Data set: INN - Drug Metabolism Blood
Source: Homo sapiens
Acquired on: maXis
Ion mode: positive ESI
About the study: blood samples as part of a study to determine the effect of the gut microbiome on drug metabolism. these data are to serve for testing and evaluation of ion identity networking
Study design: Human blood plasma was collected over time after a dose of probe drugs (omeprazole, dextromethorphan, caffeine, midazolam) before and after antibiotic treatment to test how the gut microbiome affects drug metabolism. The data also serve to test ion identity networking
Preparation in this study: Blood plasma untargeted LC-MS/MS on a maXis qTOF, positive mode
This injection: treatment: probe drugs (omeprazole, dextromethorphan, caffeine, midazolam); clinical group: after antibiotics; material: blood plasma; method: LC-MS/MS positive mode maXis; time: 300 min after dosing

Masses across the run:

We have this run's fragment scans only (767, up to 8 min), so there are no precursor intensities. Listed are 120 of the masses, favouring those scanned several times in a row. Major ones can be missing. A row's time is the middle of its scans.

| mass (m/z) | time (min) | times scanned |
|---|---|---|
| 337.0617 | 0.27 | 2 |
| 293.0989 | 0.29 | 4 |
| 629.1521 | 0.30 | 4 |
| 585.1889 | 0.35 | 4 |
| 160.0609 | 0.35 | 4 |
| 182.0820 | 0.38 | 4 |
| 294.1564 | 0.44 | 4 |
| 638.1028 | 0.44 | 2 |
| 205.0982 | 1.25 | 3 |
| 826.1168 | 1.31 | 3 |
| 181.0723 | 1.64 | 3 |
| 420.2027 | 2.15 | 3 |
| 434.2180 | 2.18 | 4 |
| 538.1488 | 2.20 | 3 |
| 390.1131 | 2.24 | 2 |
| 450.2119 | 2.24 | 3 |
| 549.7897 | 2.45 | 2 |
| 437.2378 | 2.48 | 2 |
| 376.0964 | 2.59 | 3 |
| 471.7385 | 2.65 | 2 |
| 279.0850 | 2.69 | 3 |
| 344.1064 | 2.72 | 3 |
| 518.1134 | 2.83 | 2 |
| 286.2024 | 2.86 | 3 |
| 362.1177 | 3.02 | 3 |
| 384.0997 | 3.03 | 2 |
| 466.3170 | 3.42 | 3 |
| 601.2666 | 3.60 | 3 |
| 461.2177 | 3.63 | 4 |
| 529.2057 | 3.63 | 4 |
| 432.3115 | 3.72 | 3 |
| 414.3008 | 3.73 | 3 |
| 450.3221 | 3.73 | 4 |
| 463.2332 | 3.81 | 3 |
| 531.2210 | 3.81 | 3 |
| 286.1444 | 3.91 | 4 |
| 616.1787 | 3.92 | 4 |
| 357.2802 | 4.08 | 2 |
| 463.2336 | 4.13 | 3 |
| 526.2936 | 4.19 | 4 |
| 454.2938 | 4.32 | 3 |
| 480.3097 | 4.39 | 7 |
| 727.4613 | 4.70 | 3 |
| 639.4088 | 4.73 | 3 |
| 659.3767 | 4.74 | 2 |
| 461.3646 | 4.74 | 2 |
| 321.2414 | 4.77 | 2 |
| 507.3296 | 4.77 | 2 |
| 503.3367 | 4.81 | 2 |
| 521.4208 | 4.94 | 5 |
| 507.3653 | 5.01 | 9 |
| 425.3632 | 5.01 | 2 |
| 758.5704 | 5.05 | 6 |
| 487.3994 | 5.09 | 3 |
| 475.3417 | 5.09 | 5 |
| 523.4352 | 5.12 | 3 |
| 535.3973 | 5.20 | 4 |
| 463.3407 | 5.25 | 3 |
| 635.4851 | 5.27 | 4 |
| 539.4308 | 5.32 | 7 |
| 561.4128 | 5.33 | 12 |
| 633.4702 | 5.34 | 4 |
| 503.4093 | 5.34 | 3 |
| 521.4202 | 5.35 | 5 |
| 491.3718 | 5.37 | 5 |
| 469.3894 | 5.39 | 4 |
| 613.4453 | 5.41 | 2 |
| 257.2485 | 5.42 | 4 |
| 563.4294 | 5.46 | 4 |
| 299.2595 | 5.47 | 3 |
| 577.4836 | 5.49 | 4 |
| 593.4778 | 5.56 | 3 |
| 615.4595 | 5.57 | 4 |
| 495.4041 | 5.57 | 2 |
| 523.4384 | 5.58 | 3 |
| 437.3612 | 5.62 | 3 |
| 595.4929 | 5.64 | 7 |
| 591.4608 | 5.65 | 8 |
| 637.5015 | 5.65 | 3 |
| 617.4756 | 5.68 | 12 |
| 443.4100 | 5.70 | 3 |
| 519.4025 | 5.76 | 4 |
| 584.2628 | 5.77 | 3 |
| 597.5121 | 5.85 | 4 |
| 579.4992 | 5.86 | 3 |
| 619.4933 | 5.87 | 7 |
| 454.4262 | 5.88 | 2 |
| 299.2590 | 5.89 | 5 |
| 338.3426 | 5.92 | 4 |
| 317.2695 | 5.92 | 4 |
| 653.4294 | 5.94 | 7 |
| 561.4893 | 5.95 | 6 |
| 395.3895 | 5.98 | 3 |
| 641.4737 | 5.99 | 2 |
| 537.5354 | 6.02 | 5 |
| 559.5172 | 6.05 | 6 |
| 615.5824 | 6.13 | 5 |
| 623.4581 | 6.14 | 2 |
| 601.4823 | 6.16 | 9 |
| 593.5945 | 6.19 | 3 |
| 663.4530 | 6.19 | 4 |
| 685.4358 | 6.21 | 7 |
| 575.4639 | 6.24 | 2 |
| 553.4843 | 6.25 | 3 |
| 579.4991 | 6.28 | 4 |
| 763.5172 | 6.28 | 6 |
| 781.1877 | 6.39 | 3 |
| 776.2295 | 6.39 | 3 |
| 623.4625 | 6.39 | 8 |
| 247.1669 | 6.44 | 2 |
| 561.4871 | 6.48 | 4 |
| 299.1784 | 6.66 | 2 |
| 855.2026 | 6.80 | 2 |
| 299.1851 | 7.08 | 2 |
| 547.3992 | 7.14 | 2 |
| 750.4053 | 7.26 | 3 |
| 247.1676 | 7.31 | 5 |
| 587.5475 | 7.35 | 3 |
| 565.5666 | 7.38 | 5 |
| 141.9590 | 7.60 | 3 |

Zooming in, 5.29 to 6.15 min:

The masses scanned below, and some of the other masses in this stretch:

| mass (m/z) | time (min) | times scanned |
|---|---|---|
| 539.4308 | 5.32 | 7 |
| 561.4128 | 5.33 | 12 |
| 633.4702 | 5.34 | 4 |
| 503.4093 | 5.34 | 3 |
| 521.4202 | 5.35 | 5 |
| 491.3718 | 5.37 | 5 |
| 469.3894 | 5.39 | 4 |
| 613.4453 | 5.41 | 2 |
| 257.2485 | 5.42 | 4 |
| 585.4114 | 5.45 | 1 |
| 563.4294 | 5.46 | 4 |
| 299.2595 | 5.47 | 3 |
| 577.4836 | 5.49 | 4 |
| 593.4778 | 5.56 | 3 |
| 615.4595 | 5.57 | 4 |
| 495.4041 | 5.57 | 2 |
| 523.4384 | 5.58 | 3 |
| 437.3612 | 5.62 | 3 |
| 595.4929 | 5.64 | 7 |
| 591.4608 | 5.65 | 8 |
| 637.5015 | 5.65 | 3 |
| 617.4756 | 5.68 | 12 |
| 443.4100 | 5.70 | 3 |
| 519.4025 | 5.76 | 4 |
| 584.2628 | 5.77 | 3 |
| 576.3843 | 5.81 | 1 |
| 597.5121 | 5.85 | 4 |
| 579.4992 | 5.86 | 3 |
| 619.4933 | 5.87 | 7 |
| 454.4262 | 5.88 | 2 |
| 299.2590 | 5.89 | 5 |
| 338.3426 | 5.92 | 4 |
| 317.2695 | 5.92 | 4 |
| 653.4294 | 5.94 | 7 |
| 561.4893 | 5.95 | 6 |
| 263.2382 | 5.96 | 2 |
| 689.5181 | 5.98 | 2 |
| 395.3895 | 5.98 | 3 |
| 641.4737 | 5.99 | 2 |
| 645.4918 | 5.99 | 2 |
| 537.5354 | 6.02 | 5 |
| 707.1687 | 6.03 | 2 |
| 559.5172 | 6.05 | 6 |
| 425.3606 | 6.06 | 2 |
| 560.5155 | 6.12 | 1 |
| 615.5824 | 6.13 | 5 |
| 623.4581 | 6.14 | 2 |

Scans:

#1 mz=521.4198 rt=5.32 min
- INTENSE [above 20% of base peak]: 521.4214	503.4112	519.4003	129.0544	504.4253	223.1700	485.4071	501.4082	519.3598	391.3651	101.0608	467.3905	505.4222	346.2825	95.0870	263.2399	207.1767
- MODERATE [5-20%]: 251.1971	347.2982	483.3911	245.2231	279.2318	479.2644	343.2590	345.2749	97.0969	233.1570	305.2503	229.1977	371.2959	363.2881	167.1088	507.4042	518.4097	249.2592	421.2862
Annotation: Ion formula probably C32H57O5+. This scan alone may not settle the call.

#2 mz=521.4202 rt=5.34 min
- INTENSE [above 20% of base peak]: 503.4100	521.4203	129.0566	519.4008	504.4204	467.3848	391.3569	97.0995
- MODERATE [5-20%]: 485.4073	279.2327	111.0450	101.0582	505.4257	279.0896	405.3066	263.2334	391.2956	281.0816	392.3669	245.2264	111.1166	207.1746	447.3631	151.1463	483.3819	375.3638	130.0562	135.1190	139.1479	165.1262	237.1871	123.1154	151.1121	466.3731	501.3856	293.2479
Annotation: Ion formula probably C32H57O5+. This scan alone may not settle the call.

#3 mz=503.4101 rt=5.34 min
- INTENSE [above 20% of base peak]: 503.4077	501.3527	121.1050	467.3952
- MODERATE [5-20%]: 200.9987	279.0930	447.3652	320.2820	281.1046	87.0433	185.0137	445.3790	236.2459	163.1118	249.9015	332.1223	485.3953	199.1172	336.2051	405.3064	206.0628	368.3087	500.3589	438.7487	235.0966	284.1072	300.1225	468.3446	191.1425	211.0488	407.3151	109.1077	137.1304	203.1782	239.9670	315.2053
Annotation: Ion formula probably C32H55O4+.

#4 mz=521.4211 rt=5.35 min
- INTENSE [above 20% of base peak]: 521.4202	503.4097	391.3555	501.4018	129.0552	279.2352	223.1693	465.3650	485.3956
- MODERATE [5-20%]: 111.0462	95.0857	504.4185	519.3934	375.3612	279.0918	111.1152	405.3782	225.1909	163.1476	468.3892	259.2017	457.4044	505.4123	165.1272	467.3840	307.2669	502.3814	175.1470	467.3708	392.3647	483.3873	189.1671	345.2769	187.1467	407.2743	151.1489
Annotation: Ion formula probably C32H57O5+.

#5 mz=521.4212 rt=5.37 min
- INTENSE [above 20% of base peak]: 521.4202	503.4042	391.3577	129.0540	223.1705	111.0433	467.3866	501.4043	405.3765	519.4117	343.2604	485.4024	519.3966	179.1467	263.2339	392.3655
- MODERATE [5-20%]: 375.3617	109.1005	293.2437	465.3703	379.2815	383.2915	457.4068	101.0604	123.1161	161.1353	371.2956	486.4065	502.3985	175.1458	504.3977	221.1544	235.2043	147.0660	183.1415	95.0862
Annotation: Ion formula probably C32H57O5+. This scan alone may not settle the call.

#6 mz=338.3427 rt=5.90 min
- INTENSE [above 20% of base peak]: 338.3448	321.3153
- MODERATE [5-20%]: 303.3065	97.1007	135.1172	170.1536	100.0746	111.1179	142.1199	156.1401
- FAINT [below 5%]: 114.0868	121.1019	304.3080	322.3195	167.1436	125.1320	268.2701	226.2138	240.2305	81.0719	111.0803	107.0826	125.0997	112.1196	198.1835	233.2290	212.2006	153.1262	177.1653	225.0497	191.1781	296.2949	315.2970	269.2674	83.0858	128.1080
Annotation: A weak lead: FA 22:1 amide, C22H43NO, [M+H]+. (p = 0.56).
Peaks:
- 83.0858 C6H11+
- 97.1007 C7H13+
- 111.0803 C7H11O+
- 111.1179 C8H15+
- 121.1019 C9H13+
- 125.1320 C9H17+
- 128.1080 C7H14NO+
- 135.1172 C10H15+
- 167.1436 C11H19O+
- 170.1536 C10H20NO+
- 212.2006 C13H26NO+
- 296.2949 C19H38NO+ loss of C3H6
- 303.3065 C22H39+ loss of H2O + NH3
- 321.3153 C22H41O+ loss of NH3
- 338.3448 C22H44NO+ precursor

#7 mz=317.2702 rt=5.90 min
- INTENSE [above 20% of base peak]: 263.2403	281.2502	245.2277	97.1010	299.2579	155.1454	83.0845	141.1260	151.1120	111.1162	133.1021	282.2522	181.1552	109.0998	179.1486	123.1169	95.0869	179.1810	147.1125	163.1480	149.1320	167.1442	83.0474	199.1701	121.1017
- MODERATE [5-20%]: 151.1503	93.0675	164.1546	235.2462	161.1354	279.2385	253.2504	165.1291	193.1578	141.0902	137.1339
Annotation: Ion formula C18H37O4+; adduct and structure open. This scan alone may not settle the call.

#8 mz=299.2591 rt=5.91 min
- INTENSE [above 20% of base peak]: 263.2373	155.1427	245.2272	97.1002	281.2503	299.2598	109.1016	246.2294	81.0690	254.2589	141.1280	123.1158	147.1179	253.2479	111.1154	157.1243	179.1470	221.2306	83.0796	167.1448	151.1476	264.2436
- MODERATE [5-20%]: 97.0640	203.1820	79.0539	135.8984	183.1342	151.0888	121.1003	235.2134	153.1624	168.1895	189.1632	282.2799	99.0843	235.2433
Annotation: Ion formula C18H35O3+; adduct and structure open. This scan alone may not settle the call.

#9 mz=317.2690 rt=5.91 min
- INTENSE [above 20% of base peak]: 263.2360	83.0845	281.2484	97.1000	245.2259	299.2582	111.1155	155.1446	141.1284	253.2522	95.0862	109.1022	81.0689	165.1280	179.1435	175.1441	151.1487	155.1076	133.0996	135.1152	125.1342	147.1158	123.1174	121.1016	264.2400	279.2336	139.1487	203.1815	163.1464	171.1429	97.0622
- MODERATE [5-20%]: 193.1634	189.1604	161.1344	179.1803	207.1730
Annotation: Ion formula C18H37O4+; adduct and structure open.

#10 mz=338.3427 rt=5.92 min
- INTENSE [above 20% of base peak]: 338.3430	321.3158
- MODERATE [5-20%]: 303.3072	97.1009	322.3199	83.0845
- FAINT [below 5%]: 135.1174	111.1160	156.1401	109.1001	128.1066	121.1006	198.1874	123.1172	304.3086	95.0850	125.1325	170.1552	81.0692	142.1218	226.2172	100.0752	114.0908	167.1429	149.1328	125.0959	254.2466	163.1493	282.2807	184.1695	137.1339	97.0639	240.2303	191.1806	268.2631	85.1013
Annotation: A weak lead: FA 22:1 amide, C22H43NO, [M+H]+. (p = 0.51).
Peaks:
- 81.0692 C6H9+
- 85.1013 C6H13+
- 95.0850 C7H11+
- 97.1009 C7H13+
- 100.0752 C5H10NO+
- 114.0908 C6H12NO+
- 121.1006 C9H13+
- 123.1172 C9H15+
- 125.0959 C8H13O+
- 125.1325 C9H17+
- 128.1066 C7H14NO+
- 135.1174 C10H15+
- 149.1328 C11H17+
- 163.1493 C12H19+
- 167.1429 C11H19O+
- 170.1552 C10H20NO+
- 184.1695 C11H22NO+
- 226.2172 C14H28NO+
- 268.2631 C17H34NO+ loss of C5H10
- 282.2807 C18H36NO+ loss of C4H8
- 303.3072 C22H39+ loss of H2O + NH3
- 321.3158 C22H41O+ loss of NH3
- 338.3430 C22H44NO+ precursor

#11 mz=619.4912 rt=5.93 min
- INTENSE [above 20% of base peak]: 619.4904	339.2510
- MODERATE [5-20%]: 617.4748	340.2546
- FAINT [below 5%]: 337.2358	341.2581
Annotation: Ion formula probably C36H68NaO6+. Another ion of the same compound would help confirm this. (p = 0.71).
Peaks:
- 337.2358 C18H34NaO4+
- 339.2510 C18H36NaO4+
- 619.4904 C36H68NaO6+ precursor

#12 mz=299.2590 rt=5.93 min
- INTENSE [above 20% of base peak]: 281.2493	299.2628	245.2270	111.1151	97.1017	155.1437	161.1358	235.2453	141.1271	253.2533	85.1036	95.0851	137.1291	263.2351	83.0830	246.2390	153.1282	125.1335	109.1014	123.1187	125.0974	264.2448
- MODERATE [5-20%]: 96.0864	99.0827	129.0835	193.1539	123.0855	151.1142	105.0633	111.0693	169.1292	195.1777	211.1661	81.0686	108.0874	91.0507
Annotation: Neutral losses: H2O to 281.2493, CH2O2 to 253.2533, 3 H2O to 245.2270. Fragments with one fitting formula: 155.1437 C10H19O+, 153.1282 C10H17O+, 125.1335 C9H17+, 109.1014 C8H13+, 97.1017 C7H13+, 95.0851 C7H11+.

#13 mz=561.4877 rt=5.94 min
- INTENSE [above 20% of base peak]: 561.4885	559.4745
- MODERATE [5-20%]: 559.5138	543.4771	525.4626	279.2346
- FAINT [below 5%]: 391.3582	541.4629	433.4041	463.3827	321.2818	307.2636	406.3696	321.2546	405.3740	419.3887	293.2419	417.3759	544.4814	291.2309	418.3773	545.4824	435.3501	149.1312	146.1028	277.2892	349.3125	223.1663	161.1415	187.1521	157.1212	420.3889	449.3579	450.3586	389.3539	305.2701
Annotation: Ion formula probably C36H65O4+.

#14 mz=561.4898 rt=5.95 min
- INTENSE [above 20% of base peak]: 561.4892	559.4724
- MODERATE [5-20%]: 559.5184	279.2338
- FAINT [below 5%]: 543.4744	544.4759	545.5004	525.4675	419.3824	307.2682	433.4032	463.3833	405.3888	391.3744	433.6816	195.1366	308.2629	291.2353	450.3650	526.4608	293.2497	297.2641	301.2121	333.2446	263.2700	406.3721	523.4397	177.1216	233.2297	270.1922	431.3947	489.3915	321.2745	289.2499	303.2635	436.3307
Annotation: Ion formula probably C36H65O4+.

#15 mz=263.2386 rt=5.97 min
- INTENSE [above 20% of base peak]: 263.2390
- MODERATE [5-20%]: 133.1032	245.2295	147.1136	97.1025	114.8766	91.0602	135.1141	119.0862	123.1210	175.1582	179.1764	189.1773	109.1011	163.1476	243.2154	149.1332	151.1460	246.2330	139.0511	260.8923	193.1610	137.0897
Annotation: Ion formula probably C18H31O+. May be an in-source fragment.

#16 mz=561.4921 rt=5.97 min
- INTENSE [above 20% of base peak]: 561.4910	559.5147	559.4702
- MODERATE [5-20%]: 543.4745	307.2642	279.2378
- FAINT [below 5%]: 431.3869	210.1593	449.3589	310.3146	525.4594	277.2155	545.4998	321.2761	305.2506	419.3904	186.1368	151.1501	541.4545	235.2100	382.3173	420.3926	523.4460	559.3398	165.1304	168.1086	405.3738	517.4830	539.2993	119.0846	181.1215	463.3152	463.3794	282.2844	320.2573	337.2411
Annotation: Ion formula probably C36H65O4+. This scan alone may not settle the call.

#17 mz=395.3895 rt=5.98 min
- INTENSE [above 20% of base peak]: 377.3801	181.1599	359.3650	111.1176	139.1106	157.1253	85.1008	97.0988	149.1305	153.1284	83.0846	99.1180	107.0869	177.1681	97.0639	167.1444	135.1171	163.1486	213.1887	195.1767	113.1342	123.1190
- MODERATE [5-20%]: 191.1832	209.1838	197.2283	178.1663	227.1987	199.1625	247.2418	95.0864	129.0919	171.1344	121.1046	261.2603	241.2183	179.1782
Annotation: Ion formula probably C26H51O2+. This scan alone may not settle the call.

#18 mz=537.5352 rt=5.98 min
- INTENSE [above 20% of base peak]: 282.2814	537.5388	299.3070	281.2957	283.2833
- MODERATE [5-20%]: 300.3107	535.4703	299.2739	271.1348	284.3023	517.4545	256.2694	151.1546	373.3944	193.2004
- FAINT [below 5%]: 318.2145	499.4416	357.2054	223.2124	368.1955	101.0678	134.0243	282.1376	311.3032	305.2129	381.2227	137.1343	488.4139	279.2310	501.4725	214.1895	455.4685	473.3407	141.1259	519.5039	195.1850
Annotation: Tentatively N-[2-(hexadecanoylamino)ethyl]hexadecanamide, CCCCCCCCCCCCCCCC(=O)NCCNC(=O)CCCCCCCCCCCCCCC or a related isomer (C34H68N2O2, [M+H]+). This scan alone may not settle the call. (p = 0.63).
Peaks:
- 281.2957 C18H37N2+
- 282.2814 C18H36NO+
- 299.3070 C18H39N2O+
- 537.5388 C34H69N2O2+ precursor

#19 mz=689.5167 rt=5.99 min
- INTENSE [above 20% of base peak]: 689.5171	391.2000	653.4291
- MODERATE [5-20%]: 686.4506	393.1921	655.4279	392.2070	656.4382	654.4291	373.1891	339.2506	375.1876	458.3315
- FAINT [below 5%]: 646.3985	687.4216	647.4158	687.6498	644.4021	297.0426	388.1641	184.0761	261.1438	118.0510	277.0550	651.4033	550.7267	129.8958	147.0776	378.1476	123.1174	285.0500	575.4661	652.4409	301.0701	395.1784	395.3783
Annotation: Fragments with one fitting formula: 123.1174 C9H15+, 118.0510 C4H8NO3+.

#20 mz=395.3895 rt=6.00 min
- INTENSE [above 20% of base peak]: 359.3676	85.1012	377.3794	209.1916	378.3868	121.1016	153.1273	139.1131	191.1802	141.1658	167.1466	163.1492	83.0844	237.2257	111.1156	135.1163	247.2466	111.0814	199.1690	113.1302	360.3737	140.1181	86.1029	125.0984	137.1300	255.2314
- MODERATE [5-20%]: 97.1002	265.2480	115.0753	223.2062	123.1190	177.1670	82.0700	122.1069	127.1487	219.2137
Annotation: Ion formula probably C26H51O2+. (p = 0.86).
Peaks:
- 85.1012 C6H13+
- 111.0814 C7H11O+
- 115.0753 C6H11O2+
- 121.1016 C9H13+
- 127.1487 C9H19+
- 135.1163 C10H15+
- 153.1273 C10H17O+
- 163.1492 C12H19+
- 191.1802 C14H23+
- 199.1690 C12H23O2+
- 209.1916 C14H25O+
- 223.2062 C15H27O+
- 255.2314 C16H31O2+
- 359.3676 C26H47+ loss of 2 H2O
- 377.3794 C26H49O+ loss of H2O

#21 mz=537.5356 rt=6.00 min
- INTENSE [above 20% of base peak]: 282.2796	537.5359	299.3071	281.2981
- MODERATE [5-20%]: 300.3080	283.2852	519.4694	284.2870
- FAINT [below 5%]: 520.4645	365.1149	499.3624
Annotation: Tentatively N-[2-(hexadecanoylamino)ethyl]hexadecanamide, CCCCCCCCCCCCCCCC(=O)NCCNC(=O)CCCCCCCCCCCCCCC or a related isomer (C34H68N2O2, [M+H]+). This scan alone may not settle the call. (p = 0.63).
Peaks:
- 282.2796 C18H36NO+
- 299.3071 C18H39N2O+
- 537.5359 C34H69N2O2+ precursor

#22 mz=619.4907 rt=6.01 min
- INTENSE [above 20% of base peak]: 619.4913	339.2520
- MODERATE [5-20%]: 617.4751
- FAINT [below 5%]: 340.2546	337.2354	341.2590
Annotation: Ion formula probably C36H68NaO6+. Another ion of the same compound would help confirm this. (p = 0.73).
Peaks:
- 337.2354 C18H34NaO4+
- 619.4913 C36H68NaO6+ precursor

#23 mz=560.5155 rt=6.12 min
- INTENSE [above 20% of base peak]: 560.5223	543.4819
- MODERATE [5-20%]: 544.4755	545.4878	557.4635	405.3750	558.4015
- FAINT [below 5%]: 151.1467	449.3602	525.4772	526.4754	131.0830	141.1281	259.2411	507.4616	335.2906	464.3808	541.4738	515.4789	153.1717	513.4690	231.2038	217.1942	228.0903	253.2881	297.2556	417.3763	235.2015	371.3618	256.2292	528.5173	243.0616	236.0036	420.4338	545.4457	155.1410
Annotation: Neutral losses: H2O + NH3 to 525.4772. Fragments with one fitting formula: 141.1281 C9H17O+.

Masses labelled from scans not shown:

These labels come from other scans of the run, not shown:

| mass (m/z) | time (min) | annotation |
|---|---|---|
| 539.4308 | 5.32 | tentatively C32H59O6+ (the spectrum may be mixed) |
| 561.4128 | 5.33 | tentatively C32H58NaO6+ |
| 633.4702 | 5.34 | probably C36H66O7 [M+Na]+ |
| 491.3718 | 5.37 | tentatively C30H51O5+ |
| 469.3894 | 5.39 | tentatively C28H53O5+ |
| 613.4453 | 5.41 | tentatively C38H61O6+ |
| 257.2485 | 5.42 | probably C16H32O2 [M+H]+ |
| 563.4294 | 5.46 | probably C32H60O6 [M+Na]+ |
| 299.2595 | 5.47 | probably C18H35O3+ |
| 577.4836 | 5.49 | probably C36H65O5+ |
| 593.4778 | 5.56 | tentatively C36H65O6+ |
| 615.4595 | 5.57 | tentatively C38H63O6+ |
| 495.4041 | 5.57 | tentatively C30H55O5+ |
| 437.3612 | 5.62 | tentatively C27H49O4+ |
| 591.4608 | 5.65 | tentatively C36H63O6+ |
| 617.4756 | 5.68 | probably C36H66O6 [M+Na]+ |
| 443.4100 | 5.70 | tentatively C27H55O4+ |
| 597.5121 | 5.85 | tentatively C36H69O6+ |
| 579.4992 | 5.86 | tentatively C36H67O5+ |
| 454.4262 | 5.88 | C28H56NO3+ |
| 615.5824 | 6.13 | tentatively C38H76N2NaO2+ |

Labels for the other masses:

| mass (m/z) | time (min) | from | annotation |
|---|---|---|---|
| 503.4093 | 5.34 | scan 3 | tentatively C32H55O4+ |
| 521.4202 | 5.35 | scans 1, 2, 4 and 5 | tentatively C32H57O5+ |
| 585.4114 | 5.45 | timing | probably [M+2Na-H]+ of the molecule that gives 563.4294 (C32H60O6) |
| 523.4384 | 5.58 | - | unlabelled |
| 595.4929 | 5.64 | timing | probably [M+H]+ of the molecule that gives 617.4756 (C36H66O6) |
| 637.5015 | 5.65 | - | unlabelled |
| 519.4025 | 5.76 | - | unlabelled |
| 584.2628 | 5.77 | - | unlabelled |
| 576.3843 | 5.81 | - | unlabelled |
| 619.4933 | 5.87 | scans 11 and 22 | tentatively C36H68NaO6+ |
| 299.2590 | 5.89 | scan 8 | probably C18H35O3+ |
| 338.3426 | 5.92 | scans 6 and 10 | tentatively FA 22:1 amide, C22H43NO [M+H]+, usually a lab contaminant |
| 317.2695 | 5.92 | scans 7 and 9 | probably C18H37O4+ |
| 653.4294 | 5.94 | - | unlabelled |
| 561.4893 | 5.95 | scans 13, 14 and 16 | tentatively C36H65O4+ |
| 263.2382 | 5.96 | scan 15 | tentatively C18H31O+ |
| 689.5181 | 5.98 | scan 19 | unlabelled |
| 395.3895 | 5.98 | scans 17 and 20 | tentatively C26H51O2+ |
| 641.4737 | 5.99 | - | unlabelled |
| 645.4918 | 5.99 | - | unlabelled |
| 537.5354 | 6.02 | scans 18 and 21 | tentatively N-[2-(hexadecanoylamino)ethyl]hexadecanamide or an isomer, C34H68N2O2 [M+H]+, usually a lab contaminant |
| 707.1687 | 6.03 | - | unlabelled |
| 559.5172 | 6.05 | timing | probably [M+Na]+ of the molecule that gives 537.5354 (tentatively N-[2-(hexadecanoylamino)ethyl]hexadecanamide or an isomer), usually a lab contaminant |
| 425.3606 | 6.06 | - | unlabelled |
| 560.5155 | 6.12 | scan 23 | unlabelled |
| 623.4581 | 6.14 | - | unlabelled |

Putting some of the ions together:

- At 5.46 min, 2 masses probably come from one molecule, C32H60O6: 563.4294 [M+Na]+ and 585.4114 [M+2Na-H]+.
- At 5.68 min, 2 masses probably come from one molecule, C36H66O6: 617.4756 [M+Na]+ and 595.4929 [M+H]+.
- At 6.02 min, 2 masses probably come from one molecule, tentatively N-[2-(hexadecanoylamino)ethyl]hexadecanamide or an isomer (C34H68N2O2), usually a lab contaminant: 537.5354 [M+H]+ and 559.5172 [M+Na]+.